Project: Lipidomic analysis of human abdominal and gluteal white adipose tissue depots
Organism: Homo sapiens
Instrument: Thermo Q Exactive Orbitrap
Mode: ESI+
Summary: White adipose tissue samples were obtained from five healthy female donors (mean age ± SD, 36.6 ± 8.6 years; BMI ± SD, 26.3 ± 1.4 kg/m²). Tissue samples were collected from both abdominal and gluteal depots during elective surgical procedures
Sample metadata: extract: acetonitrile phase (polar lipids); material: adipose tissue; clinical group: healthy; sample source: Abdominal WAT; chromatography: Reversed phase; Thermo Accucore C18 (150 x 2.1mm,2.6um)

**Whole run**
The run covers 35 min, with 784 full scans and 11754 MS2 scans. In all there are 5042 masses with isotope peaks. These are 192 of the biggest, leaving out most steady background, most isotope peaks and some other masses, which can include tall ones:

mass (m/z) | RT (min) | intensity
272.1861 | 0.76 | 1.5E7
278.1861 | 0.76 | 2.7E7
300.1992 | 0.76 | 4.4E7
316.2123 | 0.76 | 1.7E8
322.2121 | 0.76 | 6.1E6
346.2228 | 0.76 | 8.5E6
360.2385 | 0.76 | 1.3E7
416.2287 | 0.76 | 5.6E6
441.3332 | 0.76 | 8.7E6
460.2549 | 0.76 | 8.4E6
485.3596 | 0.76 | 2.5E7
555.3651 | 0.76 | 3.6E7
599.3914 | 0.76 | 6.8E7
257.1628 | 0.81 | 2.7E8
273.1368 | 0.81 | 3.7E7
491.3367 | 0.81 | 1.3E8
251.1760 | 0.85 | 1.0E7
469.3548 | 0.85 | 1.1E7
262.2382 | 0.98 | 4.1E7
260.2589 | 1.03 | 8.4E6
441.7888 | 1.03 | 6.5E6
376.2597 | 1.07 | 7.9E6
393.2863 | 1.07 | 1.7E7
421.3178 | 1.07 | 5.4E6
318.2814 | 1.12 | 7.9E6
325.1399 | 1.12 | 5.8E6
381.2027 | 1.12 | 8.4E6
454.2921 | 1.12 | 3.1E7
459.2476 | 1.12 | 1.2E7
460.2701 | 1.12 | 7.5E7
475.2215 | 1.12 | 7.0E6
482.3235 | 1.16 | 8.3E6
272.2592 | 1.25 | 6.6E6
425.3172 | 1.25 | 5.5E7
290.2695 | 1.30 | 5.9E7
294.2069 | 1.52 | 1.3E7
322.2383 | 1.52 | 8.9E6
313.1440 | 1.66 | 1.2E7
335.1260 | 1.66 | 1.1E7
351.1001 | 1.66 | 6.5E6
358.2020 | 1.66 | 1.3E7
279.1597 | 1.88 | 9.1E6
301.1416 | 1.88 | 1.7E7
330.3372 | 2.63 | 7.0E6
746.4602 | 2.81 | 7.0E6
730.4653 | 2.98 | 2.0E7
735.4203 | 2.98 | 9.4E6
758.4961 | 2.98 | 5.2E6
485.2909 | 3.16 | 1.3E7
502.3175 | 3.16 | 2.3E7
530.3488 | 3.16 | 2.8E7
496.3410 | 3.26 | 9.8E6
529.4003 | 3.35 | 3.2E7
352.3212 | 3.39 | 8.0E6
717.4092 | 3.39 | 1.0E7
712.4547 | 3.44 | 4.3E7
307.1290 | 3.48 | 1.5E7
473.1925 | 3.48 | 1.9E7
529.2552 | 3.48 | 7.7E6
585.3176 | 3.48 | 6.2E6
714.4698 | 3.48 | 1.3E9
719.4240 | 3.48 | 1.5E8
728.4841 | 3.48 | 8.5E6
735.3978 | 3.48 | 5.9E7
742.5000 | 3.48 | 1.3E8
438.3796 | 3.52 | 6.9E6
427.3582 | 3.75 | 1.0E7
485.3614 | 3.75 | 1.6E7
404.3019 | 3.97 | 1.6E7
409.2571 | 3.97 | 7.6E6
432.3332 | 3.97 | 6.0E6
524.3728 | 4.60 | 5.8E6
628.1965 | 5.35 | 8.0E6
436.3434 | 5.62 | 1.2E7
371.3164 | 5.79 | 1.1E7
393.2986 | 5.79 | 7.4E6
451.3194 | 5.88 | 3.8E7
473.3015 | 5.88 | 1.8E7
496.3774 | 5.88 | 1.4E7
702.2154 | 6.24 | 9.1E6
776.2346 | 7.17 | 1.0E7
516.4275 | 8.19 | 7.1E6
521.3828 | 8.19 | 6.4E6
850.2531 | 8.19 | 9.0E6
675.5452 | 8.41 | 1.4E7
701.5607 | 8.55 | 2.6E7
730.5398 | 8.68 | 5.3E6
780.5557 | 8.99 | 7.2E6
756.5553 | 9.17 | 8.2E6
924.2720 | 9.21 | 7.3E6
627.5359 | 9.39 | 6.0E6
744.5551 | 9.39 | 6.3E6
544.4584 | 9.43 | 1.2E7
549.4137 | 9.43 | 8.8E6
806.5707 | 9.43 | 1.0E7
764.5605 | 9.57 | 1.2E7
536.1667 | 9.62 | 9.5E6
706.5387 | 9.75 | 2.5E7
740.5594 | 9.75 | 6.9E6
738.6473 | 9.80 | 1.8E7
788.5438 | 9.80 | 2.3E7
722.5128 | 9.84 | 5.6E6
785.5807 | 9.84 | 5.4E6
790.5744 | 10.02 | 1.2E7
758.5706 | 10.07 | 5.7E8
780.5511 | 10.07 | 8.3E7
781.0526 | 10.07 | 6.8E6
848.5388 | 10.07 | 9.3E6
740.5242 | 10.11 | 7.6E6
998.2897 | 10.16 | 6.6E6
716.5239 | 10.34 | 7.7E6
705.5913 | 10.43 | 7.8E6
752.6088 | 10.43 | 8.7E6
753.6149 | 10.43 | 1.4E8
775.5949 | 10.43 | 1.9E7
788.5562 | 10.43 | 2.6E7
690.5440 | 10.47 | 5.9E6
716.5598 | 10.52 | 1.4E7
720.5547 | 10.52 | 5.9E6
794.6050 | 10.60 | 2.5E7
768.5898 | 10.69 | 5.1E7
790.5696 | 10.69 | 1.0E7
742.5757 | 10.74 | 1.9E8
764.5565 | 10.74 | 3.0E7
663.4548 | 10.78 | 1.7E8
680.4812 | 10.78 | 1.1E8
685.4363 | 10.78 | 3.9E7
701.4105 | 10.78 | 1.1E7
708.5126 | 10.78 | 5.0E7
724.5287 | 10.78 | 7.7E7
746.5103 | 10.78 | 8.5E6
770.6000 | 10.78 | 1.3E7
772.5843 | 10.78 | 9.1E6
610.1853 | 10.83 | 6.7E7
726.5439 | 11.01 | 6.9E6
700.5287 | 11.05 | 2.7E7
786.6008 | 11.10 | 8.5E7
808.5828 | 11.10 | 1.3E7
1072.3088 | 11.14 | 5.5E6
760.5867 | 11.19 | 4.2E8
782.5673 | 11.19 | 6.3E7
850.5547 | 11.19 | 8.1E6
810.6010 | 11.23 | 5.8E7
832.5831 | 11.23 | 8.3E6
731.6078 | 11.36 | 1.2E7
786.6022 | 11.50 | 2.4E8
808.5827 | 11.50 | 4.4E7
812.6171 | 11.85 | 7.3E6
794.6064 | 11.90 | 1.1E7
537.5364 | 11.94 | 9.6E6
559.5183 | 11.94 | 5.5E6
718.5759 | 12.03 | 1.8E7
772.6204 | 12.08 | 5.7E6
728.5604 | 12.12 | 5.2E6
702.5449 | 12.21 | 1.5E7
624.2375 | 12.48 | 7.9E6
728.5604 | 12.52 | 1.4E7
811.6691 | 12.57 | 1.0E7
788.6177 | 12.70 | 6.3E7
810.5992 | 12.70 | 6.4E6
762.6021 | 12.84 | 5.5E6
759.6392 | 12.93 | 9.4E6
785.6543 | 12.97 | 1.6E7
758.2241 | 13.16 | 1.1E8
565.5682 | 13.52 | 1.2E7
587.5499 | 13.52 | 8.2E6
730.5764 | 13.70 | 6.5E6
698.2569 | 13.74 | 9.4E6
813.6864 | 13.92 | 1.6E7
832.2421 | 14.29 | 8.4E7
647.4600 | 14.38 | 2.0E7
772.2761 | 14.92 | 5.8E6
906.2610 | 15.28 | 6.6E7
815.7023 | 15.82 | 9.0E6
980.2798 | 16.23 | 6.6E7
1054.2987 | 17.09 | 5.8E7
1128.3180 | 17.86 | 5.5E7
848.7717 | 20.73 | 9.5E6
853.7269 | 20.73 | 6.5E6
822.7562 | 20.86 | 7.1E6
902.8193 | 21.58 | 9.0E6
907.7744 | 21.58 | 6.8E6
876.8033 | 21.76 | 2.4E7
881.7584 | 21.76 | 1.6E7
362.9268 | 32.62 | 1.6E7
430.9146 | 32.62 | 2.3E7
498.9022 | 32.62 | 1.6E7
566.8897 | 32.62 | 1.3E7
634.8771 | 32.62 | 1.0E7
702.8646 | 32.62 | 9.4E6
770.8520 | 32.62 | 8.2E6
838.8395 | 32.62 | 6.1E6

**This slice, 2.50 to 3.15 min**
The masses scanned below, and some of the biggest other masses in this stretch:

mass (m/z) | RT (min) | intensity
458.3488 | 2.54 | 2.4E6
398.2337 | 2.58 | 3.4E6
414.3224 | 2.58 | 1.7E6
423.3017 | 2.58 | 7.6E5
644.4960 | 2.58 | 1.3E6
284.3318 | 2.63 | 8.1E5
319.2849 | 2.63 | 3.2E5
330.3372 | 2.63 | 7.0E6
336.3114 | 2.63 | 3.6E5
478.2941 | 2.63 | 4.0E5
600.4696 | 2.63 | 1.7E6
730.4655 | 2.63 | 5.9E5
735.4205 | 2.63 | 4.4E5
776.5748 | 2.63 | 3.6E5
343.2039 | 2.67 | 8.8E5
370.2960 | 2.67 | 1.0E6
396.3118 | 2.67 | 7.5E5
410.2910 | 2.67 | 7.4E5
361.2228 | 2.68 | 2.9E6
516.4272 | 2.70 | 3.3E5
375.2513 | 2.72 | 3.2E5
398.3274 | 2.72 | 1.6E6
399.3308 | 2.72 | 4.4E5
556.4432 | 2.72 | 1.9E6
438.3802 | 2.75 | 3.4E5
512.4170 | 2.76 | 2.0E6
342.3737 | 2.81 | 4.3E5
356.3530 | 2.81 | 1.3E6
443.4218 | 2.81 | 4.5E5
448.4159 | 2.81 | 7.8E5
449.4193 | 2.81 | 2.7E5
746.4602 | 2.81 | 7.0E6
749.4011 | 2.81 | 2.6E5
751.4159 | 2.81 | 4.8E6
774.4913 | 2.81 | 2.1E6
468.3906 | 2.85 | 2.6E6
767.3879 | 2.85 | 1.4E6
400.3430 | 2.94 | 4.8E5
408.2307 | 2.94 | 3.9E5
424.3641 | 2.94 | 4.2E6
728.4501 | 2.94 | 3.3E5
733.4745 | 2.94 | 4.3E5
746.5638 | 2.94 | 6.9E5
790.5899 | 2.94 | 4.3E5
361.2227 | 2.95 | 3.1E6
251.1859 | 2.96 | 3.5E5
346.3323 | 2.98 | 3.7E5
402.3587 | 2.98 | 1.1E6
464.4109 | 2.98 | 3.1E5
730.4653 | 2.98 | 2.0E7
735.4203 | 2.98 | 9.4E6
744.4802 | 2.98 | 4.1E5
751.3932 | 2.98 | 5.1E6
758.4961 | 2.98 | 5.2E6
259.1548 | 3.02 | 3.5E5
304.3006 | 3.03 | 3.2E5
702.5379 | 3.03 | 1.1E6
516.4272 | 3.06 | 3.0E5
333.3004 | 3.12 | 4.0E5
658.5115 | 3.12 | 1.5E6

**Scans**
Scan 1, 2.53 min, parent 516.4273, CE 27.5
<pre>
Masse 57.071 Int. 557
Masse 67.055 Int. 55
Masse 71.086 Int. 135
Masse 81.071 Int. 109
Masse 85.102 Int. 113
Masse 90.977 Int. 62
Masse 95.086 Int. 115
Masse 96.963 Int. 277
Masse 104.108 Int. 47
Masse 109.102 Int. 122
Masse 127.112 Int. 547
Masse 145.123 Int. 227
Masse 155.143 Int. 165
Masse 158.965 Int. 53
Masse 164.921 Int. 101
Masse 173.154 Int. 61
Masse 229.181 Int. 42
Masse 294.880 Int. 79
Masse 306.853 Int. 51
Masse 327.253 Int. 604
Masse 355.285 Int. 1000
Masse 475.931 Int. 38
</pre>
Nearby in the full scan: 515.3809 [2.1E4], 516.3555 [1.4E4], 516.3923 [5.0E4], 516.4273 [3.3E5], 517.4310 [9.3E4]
C29H58NO6+; most likely C29H54O6 as [M+NH4]+. No structure assigned. Confidence 0.98.
Assigned peaks:
- 355.285 C21H39O4+
- 327.253 C19H35O4+
- 229.181 C13H25O3+
- 173.154 C10H21O2+
- 155.143 C10H19O+
- 145.123 C8H17O2+
- 127.112 C8H15O+
- 109.102 C8H13+
- 95.086 C7H11+
- 85.102 C6H13+
- 81.071 C6H9+
- 71.086 C5H11+
- 67.055 C5H7+
- 57.071 C4H9+

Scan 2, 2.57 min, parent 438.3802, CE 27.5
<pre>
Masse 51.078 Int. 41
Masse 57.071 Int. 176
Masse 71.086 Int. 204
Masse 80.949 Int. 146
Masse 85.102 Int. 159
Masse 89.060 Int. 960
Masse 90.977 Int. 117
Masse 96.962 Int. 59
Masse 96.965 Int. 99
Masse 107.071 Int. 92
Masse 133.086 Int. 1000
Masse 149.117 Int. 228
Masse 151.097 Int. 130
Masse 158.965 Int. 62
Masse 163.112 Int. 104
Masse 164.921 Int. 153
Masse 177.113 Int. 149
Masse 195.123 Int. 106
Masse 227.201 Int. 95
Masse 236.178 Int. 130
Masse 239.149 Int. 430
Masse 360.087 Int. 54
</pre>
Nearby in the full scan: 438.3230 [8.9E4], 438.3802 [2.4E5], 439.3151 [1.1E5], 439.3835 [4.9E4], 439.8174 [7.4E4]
C23H52NO6+; most likely C23H48O6 as [M+NH4]+. No structure assigned. Confidence 0.92. Likely class: Organooxygen compounds.
Assigned peaks:
- 239.149 C10H23O6+
- 236.178 C15H24O2+•
- 227.201 C14H27O2+
- 195.123 C8H19O5+
- 163.112 C11H15O+
- 151.097 C6H15O4+
- 149.117 C7H17O3+
- 107.071 C4H11O3+
- 85.102 C6H13+
- 71.086 C5H11+
- 57.071 C4H9+

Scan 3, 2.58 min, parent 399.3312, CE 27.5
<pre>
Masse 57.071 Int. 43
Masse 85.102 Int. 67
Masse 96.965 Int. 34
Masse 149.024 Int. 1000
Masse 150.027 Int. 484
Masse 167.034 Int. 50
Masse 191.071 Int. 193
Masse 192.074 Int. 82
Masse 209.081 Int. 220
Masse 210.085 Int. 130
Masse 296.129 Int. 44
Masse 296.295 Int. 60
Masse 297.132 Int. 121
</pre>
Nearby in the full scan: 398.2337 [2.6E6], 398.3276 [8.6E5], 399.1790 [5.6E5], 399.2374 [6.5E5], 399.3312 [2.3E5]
Tentative composition C23H44NO4+. What was isolated is the M+1 isotope of that ion. The spectrum may be mixed.

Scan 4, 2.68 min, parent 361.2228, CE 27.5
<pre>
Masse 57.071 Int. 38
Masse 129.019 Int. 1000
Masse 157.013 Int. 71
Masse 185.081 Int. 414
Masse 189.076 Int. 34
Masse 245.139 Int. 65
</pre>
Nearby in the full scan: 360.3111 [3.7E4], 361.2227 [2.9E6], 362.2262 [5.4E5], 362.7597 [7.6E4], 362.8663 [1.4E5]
Neutral formula C18H32O7 ([M+H]+); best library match Tributyl citrate, SMILES C(CC)COC(=O)C(O)(CC(=O)OCCCC)CC(=O)OCCCC.
Assigned peaks:
- 185.081 C9H13O4+
- 157.013 C6H5O5+
- 129.019 C5H5O4+
- 57.071 C4H9+

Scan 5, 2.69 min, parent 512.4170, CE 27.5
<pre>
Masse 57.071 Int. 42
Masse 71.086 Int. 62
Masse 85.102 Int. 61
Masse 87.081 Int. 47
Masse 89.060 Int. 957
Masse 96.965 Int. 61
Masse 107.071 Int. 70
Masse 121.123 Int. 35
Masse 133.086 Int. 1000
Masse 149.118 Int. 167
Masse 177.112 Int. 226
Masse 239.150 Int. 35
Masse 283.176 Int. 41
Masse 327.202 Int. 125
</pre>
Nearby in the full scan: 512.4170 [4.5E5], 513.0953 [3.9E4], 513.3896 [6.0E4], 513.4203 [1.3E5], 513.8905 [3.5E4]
C26H58NO8+; most likely C26H54O8 as [M+NH4]+. No structure assigned. Confidence 0.95. Likely class: Organooxygen compounds.
Assigned peaks:
- 327.202 C14H31O8+
- 283.176 C12H27O7+
- 177.112 C8H17O4+
- 149.118 C7H17O3+
- 133.086 C6H13O3+
- 107.071 C4H11O3+
- 89.060 C4H9O2+
- 87.081 C5H11O+
- 85.102 C6H13+
- 71.086 C5H11+
- 57.071 C4H9+
Candidates for C26H54O8 [M+NH4]+, with the chance of each:
- 0.17 Dodecylheptaglycol, CCCCCCCCCCCCOCCOCCOCCOCCOCCOCCOCCO
- 0.04 CCCCCCCCCCC(C)OCCOCCOCCOCCOCCOCCOCCO (in silico)
- 0.79 other

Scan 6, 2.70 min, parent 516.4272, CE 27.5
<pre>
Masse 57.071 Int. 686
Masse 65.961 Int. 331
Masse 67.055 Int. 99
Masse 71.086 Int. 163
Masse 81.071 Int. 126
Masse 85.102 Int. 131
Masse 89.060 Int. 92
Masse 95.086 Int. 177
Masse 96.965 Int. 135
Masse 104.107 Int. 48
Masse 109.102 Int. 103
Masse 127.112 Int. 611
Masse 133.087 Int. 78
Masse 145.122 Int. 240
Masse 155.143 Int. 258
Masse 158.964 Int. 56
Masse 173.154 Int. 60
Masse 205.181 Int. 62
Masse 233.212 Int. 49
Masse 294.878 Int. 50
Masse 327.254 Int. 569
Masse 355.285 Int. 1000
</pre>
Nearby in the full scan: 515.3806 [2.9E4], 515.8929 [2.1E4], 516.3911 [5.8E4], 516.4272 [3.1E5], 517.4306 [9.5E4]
C29H58NO6+; most likely C29H54O6 as [M+NH4]+. No structure assigned. Confidence 0.98.
Assigned peaks:
- 355.285 C21H39O4+
- 327.254 C19H35O4+
- 233.212 C13H29O3+
- 205.181 C11H25O3+
- 173.154 C10H21O2+
- 155.143 C10H19O+
- 145.122 C8H17O2+
- 127.112 C8H15O+
- 109.102 C8H13+
- 95.086 C7H11+
- 85.102 C6H13+
- 81.071 C6H9+
- 71.086 C5H11+
- 67.055 C5H7+
- 57.071 C4H9+

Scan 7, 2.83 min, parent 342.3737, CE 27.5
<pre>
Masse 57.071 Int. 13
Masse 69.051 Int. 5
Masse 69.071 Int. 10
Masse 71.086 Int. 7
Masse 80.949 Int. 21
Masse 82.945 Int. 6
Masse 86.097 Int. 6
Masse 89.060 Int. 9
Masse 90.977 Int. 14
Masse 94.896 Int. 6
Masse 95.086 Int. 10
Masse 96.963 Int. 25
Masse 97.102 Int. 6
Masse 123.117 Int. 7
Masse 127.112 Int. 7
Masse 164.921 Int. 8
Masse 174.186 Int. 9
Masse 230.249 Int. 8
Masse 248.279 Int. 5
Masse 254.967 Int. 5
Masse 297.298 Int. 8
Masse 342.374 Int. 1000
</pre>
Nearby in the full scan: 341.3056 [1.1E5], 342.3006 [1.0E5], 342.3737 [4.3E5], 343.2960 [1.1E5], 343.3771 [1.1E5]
Tentative composition C22H48NO+. This scan alone may not settle the call.

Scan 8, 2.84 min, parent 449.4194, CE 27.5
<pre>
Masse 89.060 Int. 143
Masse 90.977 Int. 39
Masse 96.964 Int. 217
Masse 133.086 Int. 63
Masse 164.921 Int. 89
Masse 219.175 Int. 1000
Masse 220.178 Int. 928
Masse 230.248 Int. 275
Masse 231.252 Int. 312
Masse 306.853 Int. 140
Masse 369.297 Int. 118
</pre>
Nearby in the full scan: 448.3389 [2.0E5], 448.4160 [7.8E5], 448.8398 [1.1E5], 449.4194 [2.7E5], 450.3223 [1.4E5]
Ion formula C29H54NO2+; adduct and structure open. What was isolated is the M+1 isotope of that ion.

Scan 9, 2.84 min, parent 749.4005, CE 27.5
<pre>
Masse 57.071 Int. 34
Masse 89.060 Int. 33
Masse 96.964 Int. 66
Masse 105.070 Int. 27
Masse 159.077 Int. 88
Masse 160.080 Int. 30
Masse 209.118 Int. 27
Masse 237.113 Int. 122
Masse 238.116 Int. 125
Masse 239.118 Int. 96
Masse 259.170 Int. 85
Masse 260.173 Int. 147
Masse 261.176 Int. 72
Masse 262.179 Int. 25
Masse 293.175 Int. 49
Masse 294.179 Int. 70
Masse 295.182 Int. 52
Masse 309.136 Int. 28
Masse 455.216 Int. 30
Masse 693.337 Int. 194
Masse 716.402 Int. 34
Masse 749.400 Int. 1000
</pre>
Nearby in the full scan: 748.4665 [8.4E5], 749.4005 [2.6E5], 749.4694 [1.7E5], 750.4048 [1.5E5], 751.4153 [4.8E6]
Neutral losses: C4H8 to 693.337. Small ions: 159.077 C6H11N2O3+, 105.070 C8H9+, 89.060 C4H9O2+. Often a marker: 89.060 (polyethylene glycol unit); isomers are possible.

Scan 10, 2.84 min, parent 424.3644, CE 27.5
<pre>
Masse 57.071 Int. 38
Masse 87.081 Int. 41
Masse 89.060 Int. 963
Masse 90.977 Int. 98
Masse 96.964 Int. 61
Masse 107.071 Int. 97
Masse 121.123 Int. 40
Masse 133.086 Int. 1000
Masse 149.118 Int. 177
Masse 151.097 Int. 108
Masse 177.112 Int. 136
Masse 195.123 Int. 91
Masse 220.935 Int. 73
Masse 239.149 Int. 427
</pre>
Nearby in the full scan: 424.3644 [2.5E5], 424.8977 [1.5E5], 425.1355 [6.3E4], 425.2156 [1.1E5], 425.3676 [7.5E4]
[M+NH4]+ of C22H46O6: Laureth-5, CCCCCCCCCCCCOCCOCCOCCOCCOCCO, or an isomer much like it. Confidence 0.91.
Assigned peaks:
- 239.149 C10H23O6+
- 195.123 C8H19O5+
- 151.097 C6H15O4+
- 149.118 C7H17O3+
- 107.071 C4H11O3+
- 87.081 C5H11O+
Candidates for C22H46O6 [M+NH4]+, with the chance of each:
- 0.31 Laureth-5, CCCCCCCCCCCCOCCOCCOCCOCCOCCO
- 0.11 CCCCCCCCCCC(C)OCCOCCOCCOCCOCCO
- 0.58 other

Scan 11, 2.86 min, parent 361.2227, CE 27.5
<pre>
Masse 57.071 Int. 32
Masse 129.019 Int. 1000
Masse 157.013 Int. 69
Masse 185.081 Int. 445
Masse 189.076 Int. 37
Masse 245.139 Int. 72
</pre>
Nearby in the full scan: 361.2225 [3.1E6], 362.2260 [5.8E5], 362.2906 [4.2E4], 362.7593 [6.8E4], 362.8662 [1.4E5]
C18H32O7, seen as [M+H]+. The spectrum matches Tributyl citrate, CCCCOC(=O)CC(O)(CC(=O)OCCCC)C(=O)OCCCC (MSI level 2). A positional isomer or stereoisomer could give the same spectrum.
Assigned peaks:
- 185.081 C9H13O4+
- 157.013 C6H5O5+
- 129.019 C5H5O4+
- 57.071 C4H9+

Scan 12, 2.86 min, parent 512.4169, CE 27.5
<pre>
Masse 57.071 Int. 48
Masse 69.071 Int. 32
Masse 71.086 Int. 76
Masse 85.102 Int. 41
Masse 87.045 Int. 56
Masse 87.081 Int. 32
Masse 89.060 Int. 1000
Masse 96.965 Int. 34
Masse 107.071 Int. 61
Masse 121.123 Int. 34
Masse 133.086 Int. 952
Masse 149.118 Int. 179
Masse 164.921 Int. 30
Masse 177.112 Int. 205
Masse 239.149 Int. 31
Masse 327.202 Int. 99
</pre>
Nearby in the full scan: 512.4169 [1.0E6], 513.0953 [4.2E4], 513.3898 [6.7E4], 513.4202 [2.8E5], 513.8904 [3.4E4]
C26H58NO8+; most likely C26H54O8 as [M+NH4]+. No structure assigned. Confidence 0.94.
Assigned peaks:
- 327.202 C14H31O8+
- 177.112 C8H17O4+
- 149.118 C7H17O3+
- 133.086 C6H13O3+
- 107.071 C4H11O3+
- 89.060 C4H9O2+
- 87.045 C4H7O2+
- 85.102 C6H13+
- 71.086 C5H11+
- 57.071 C4H9+
Candidates for C26H54O8 [M+NH4]+, with the chance of each:
- 0.17 Dodecylheptaglycol, CCCCCCCCCCCCOCCOCCOCCOCCOCCOCCOCCO
- 0.04 CCCCCCCCCCC(C)OCCOCCOCCOCCOCCOCCOCCO (in silico)
- 0.79 other

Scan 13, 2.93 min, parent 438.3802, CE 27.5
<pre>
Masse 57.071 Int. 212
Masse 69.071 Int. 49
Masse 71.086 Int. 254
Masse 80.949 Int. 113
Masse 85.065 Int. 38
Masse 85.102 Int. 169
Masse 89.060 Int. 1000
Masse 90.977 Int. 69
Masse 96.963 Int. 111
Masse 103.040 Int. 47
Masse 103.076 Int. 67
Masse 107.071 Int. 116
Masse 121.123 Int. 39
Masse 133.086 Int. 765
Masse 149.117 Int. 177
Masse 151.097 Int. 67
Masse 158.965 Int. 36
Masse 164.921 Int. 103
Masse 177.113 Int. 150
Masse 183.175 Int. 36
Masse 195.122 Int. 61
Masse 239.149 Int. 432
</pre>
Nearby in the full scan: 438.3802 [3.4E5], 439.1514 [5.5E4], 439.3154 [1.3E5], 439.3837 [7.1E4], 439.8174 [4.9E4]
C23H52NO6+; most likely C23H48O6 as [M+NH4]+. No structure assigned. Confidence 0.92. Likely class: Organooxygen compounds.
Assigned peaks:
- 239.149 C10H23O6+
- 195.122 C8H19O5+
- 151.097 C6H15O4+
- 149.117 C7H17O3+
- 107.071 C4H11O3+
- 103.076 C5H11O2+
- 103.040 C4H7O3+
- 85.102 C6H13+
- 71.086 C5H11+
- 69.071 C5H9+
- 57.071 C4H9+

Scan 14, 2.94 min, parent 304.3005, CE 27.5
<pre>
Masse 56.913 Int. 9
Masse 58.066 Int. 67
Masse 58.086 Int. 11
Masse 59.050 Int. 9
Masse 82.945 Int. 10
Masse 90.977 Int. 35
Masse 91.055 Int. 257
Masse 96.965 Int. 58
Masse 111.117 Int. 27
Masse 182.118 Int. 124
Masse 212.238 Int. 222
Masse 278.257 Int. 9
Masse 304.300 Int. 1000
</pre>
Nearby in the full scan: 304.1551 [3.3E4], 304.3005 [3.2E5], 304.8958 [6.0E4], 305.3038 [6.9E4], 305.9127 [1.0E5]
[M]+ of C21H38N: Benzododecinium, CCCCCCCCCCCC[N+](C)(C)Cc1ccccc1, or an isomer much like it. Confidence 0.99.
Assigned peaks:
- 304.300 C21H38N+ precursor
- 212.238 C14H30N+ (loss of C7H8)
- 111.117 C8H15+
- 91.055 C7H7+
- 58.066 C3H8N+

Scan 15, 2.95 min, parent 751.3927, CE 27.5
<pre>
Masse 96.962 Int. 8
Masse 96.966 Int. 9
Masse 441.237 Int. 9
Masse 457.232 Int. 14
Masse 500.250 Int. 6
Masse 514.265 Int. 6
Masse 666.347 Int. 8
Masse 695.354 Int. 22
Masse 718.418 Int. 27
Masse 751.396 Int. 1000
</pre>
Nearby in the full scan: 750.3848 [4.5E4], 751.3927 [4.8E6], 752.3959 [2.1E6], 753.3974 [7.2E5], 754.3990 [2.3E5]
Tentative composition C40H60KN2O9+. This ion alone may not settle the call.

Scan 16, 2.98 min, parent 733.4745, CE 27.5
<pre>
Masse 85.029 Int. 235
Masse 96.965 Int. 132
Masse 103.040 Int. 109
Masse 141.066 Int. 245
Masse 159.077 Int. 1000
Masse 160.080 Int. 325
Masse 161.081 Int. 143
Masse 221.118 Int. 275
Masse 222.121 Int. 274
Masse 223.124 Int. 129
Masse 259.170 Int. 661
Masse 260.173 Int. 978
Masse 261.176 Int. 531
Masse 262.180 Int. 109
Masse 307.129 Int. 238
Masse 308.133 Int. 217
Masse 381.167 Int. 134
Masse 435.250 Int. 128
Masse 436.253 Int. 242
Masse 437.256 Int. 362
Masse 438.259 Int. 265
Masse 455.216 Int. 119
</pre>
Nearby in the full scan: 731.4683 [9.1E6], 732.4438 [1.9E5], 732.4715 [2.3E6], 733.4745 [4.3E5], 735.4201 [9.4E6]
Small ions: 159.077 C6H11N2O3+, 141.066 C6H9N2O2+, 103.040 C4H7O3+, 85.029 C4H5O2+.

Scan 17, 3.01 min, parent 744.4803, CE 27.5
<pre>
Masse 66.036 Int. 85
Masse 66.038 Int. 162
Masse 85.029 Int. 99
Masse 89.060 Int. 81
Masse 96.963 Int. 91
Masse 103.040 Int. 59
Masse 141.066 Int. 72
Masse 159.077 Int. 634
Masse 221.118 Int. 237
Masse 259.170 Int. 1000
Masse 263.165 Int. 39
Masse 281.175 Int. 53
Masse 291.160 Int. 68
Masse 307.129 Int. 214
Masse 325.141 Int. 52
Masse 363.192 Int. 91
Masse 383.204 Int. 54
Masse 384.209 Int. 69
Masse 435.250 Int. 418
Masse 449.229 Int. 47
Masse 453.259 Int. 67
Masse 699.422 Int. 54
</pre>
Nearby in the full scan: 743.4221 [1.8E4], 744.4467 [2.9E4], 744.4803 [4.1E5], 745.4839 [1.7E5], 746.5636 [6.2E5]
Small ions: 159.077 C6H11N2O3+, 141.066 C6H9N2O2+, 103.040 C4H7O3+, 89.060 C4H9O2+, 85.029 C4H5O2+. Formula candidates: C41H66N3O9+, score 0.15.

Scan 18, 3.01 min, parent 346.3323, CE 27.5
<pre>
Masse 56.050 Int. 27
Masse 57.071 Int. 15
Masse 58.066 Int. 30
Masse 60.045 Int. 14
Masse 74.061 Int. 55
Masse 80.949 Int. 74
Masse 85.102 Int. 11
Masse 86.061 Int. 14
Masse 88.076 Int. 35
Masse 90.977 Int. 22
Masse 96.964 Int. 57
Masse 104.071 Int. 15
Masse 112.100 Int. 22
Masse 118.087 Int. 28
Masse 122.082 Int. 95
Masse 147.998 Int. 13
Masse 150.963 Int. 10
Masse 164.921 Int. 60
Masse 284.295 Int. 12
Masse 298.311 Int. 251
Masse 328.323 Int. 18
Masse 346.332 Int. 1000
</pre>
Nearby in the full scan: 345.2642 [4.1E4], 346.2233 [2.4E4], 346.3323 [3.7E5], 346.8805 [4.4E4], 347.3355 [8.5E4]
[M+H]+ of C20H43NO3; a weak lead is N,N-bis(2-hydroxyethyl)hexadecan-1-amine oxide, CCCCCCCCCCCCCCCC[N+]([O-])(CCO)CCO or something close to it. Confidence 0.57.
Assigned peaks:
- 346.332 C20H44NO3+ precursor
- 328.323 C20H42NO2+ (loss of H2O)
- 298.311 C19H40NO+ (loss of CH4O2)
- 284.295 C18H38NO+ (loss of C2H6O2)
- 122.082 C4H12NO3+
- 118.087 C5H12NO2+
- 104.071 C4H10NO2+
- 88.076 C4H10NO+
- 86.061 C4H8NO+
- 85.102 C6H13+
- 74.061 C3H8NO+
- 60.045 C2H6NO+
- 58.066 C3H8N+
- 57.071 C4H9+
- 56.050 C3H6N+

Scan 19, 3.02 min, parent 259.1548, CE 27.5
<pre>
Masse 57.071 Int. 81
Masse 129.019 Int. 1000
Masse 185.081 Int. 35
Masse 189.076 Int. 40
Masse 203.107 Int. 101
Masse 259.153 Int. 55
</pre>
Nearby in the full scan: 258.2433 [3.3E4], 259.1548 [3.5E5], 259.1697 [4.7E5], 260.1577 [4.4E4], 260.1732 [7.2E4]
C13H23O5+; most likely C13H22O5 as [M+H]+. No structure assigned. Confidence 0.96. Likely class: Keto acids and derivatives.
Assigned peaks:
- 259.153 C13H23O5+ precursor
- 189.076 C8H13O5+ (loss of C5H10)
- 129.019 C5H5O4+
- 57.071 C4H9+
Candidates for C13H22O5 [M+H]+, with the chance of each:
- 0.09 bis(2-methylpropyl) 3-oxopentanedioate, CC(C)COC(=O)CC(=O)CC(=O)OCC(C)C
- 0.08 dibutyl 3-oxopentanedioate, CCCCOC(=O)CC(=O)CC(=O)OCCCC
- 0.06 dibutyl 2-acetylpropanedioate, CCCCOC(=O)C(C(C)=O)C(=O)OCCCC
- 0.05 bis(2-methylpropyl) 2-acetylpropanedioate, CC(=O)C(C(=O)OCC(C)C)C(=O)OCC(C)C
- 0.72 other

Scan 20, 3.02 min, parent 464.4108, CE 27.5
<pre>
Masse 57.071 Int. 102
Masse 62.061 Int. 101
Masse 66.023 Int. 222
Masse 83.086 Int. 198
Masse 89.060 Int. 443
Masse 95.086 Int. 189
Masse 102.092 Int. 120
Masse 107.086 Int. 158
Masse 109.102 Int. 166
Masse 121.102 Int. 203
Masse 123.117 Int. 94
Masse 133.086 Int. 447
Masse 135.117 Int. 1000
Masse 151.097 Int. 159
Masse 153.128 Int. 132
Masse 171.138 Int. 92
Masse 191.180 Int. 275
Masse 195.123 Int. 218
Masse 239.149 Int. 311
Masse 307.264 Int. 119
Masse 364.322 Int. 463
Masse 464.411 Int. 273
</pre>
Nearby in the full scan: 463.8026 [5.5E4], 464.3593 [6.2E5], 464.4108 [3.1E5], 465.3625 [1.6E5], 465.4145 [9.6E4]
Tentative composition C29H54NO3+. The call may need more than this one scan. Confidence 0.64. The spectrum may be mixed.
Assigned peaks:
- 464.411 C29H54NO3+ precursor
- 364.322 C23H42NO2+
- 307.264 C20H35O2+
- 191.180 C14H23+
- 171.138 C10H19O2+
- 153.128 C10H17O+
- 135.117 C10H15+
- 123.117 C9H15+
- 121.102 C9H13+
- 109.102 C8H13+
- 107.086 C8H11+
- 102.092 C5H12NO+
- 95.086 C7H11+
- 83.086 C6H11+
- 62.061 C2H8NO+
- 57.071 C4H9+

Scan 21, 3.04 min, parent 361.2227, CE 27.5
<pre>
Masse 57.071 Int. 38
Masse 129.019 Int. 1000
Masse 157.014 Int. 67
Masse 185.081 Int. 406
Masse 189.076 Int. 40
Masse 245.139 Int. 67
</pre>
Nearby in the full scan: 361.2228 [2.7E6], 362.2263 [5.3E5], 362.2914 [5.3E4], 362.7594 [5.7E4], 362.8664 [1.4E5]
Putatively Tributyl citrate (C18H32O7, [M+H]+): CCCCOC(=O)CC(O)(CC(=O)OCCCC)C(=O)OCCCC.
Assigned peaks:
- 185.081 C9H13O4+
- 157.014 C6H5O5+
- 129.019 C5H5O4+
- 57.071 C4H9+

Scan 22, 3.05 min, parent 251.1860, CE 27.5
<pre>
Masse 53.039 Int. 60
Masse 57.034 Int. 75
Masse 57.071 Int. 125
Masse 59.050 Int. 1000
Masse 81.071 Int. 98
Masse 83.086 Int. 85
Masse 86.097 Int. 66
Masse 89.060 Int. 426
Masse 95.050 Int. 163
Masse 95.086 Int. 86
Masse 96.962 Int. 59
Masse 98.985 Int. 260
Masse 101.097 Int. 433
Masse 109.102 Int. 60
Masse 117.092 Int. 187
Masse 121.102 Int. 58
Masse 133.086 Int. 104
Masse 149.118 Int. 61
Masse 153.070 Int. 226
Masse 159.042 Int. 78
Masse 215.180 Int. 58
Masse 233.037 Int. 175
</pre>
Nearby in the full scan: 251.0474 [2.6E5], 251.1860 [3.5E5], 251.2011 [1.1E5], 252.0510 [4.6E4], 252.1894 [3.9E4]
C12H27O5+; most likely C12H26O5 as [M+H]+. No structure assigned. Confidence 0.97.
Assigned peaks:
- 149.118 C7H17O3+
- 133.086 C6H13O3+
- 121.102 C9H13+
- 117.092 C6H13O2+
- 109.102 C8H13+
- 101.097 C6H13O+
- 95.086 C7H11+
- 95.050 C6H7O+
- 89.060 C4H9O2+
- 83.086 C6H11+
- 81.071 C6H9+
- 59.050 C3H7O+
- 57.071 C4H9+
- 57.034 C3H5O+
- 53.039 C4H5+

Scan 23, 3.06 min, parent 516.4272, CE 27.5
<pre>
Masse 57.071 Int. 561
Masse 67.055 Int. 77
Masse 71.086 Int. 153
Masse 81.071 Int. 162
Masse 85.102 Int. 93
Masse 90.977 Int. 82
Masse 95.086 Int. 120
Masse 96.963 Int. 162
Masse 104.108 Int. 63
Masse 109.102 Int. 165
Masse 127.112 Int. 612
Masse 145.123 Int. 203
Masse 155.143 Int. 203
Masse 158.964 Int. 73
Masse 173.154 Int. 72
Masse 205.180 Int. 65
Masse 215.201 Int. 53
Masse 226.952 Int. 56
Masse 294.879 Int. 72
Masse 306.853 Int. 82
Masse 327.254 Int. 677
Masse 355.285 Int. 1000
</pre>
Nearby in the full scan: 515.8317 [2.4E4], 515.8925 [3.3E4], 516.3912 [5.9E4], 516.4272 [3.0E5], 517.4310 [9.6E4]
Ion formula C29H58NO6+; adduct and structure open. Confidence 1.00.
Assigned peaks:
- 355.285 C21H39O4+
- 327.254 C19H35O4+
- 215.201 C13H27O2+
- 205.180 C11H25O3+
- 173.154 C10H21O2+
- 155.143 C10H19O+
- 145.123 C8H17O2+
- 127.112 C8H15O+
- 109.102 C8H13+
- 95.086 C7H11+
- 85.102 C6H13+
- 81.071 C6H9+
- 71.086 C5H11+
- 67.055 C5H7+
- 57.071 C4H9+

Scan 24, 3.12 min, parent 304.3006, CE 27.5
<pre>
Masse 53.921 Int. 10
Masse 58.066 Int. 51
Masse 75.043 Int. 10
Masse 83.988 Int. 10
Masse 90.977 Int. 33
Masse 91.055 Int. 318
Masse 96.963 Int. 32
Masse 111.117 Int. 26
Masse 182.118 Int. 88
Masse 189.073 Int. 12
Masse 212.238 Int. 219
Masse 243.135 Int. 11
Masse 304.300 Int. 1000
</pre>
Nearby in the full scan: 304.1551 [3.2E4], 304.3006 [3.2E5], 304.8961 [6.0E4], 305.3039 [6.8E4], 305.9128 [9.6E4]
[M]+ of C21H38N: Benzododecinium, CCCCCCCCCCCC[N+](C)(C)Cc1ccccc1, or an isomer much like it. Confidence 0.98. Likely class: Benzene and substituted derivatives.
Assigned peaks:
- 304.300 C21H38N+ precursor
- 212.238 C14H30N+ (loss of C7H8)
- 111.117 C8H15+
- 91.055 C7H7+
- 58.066 C3H8N+

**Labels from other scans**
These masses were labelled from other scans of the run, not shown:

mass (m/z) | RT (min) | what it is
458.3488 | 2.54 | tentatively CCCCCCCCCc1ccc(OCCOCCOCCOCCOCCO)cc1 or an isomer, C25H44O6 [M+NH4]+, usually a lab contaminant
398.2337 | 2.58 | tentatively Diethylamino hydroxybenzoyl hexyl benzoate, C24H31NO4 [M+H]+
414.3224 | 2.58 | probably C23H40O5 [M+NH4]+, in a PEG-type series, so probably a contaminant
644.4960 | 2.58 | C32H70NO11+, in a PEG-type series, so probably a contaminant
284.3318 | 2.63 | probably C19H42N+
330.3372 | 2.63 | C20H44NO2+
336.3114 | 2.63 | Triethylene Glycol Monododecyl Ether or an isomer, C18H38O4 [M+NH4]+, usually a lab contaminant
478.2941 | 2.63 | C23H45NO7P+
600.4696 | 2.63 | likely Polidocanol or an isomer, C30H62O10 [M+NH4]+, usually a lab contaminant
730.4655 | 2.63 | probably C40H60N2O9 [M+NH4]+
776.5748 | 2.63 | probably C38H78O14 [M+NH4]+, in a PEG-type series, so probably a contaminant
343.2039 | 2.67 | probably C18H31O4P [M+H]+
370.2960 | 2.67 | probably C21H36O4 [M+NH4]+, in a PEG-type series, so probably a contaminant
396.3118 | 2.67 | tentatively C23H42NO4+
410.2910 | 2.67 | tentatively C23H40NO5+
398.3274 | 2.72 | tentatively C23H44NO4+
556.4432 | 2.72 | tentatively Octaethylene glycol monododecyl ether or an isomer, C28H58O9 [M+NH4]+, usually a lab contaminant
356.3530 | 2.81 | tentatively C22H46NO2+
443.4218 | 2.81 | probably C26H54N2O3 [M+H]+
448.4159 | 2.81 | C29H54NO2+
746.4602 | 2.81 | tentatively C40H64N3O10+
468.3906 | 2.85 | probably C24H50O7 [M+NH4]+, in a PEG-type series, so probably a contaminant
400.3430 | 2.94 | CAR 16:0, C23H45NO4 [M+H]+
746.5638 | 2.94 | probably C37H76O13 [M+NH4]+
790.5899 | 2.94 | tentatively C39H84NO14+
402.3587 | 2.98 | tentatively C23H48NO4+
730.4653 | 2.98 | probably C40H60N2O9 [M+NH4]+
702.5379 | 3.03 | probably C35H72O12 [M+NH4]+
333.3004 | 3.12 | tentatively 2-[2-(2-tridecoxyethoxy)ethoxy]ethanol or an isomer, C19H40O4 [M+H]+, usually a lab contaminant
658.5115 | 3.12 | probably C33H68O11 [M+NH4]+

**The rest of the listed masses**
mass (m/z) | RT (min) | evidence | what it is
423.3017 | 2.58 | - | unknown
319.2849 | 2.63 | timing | probably [M+H]+ of the molecule that gives 336.3114 (Triethylene Glycol Monododecyl Ether or an isomer), usually a lab contaminant
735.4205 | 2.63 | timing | probably [M+Na]+ of the molecule that gives 730.4655 (C40H60N2O9)
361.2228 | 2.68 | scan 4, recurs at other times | putatively Tributyl citrate, C18H32O7 [M+H]+, usually a lab contaminant (perhaps background, or a peak's tail)
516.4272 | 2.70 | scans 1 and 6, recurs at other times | probably C29H54O6 [M+NH4]+ (perhaps background, or a peak's tail)
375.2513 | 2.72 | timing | probably [M+Na]+ of the molecule that gives 370.2960 (C21H36O4), in a PEG-type series, so probably a contaminant
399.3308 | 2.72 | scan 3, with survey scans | probably an isotope peak of 398.3274
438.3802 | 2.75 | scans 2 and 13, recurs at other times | probably C23H48O6 [M+NH4]+ (perhaps background, or a peak's tail)
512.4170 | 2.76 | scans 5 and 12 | probably C26H54O8 [M+NH4]+, in a PEG-type series, so probably a contaminant
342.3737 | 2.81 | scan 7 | tentatively C22H48NO+
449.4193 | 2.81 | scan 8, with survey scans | probably an isotope peak of 448.4159
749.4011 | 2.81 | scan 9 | unknown
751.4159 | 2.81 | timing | probably [M+Na]+ of the molecule that gives 746.4602 (tentatively C40H60N2O10)
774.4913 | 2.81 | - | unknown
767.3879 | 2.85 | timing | probably [M+K]+ of the molecule that gives 746.4602 (tentatively C40H60N2O10)
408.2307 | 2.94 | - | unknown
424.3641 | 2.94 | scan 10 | Laureth-5 or an isomer, C22H46O6 [M+NH4]+, usually a lab contaminant
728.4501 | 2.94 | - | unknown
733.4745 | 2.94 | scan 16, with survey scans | probably an isotope peak of 730.4653
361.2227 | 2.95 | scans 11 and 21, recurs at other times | putatively Tributyl citrate, C18H32O7 [M+H]+, usually a lab contaminant (perhaps background, or a peak's tail)
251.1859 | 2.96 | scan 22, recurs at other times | probably C12H26O5 [M+H]+ (perhaps background, or a peak's tail)
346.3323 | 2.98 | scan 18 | tentatively N,N-bis(2-hydroxyethyl)hexadecan-1-amine oxide or an isomer, C20H43NO3 [M+H]+, usually a lab contaminant
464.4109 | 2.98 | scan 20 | tentatively C29H54NO3+ (the spectrum may be mixed)
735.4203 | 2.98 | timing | probably [M+Na]+ of the molecule that gives 730.4653 (C40H60N2O9)
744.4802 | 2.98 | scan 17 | unknown
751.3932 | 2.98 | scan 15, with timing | probably [M+K]+ of the molecule that gives 730.4653 (C40H60N2O9)
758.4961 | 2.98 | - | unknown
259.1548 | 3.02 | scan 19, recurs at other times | probably C13H22O5 [M+H]+ (perhaps background, or a peak's tail)
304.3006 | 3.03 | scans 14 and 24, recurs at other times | Benzododecinium or an isomer, C21H38N [M]+, usually a lab contaminant (perhaps background, or a peak's tail)
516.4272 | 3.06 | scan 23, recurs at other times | C29H58NO6+ (perhaps background, or a peak's tail)

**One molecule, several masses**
- At 2.63 min, 2 masses probably come from one molecule, Triethylene Glycol Monododecyl Ether or an isomer (C18H38O4), usually a lab contaminant: 336.3114 [M+NH4]+ and 319.2849 [M+H]+.
- At 2.63 min, 2 masses probably come from one molecule, C40H60N2O9: 730.4655 [M+NH4]+ and 735.4205 [M+Na]+.
- At 2.67 min, 2 masses probably come from one molecule, C21H36O4, in a PEG-type series, so probably a contaminant: 370.2960 [M+NH4]+ and 375.2513 [M+Na]+.
- At 2.81 min, 3 masses probably come from one molecule, C40H60N2O10: 746.4602 [M+NH4]+, 751.4159 [M+Na]+ and 767.3879 [M+K]+.
- At 2.98 min, 3 masses probably come from one molecule, C40H60N2O9: 730.4653 [M+NH4]+, 735.4203 [M+Na]+ and 751.3932 [M+K]+.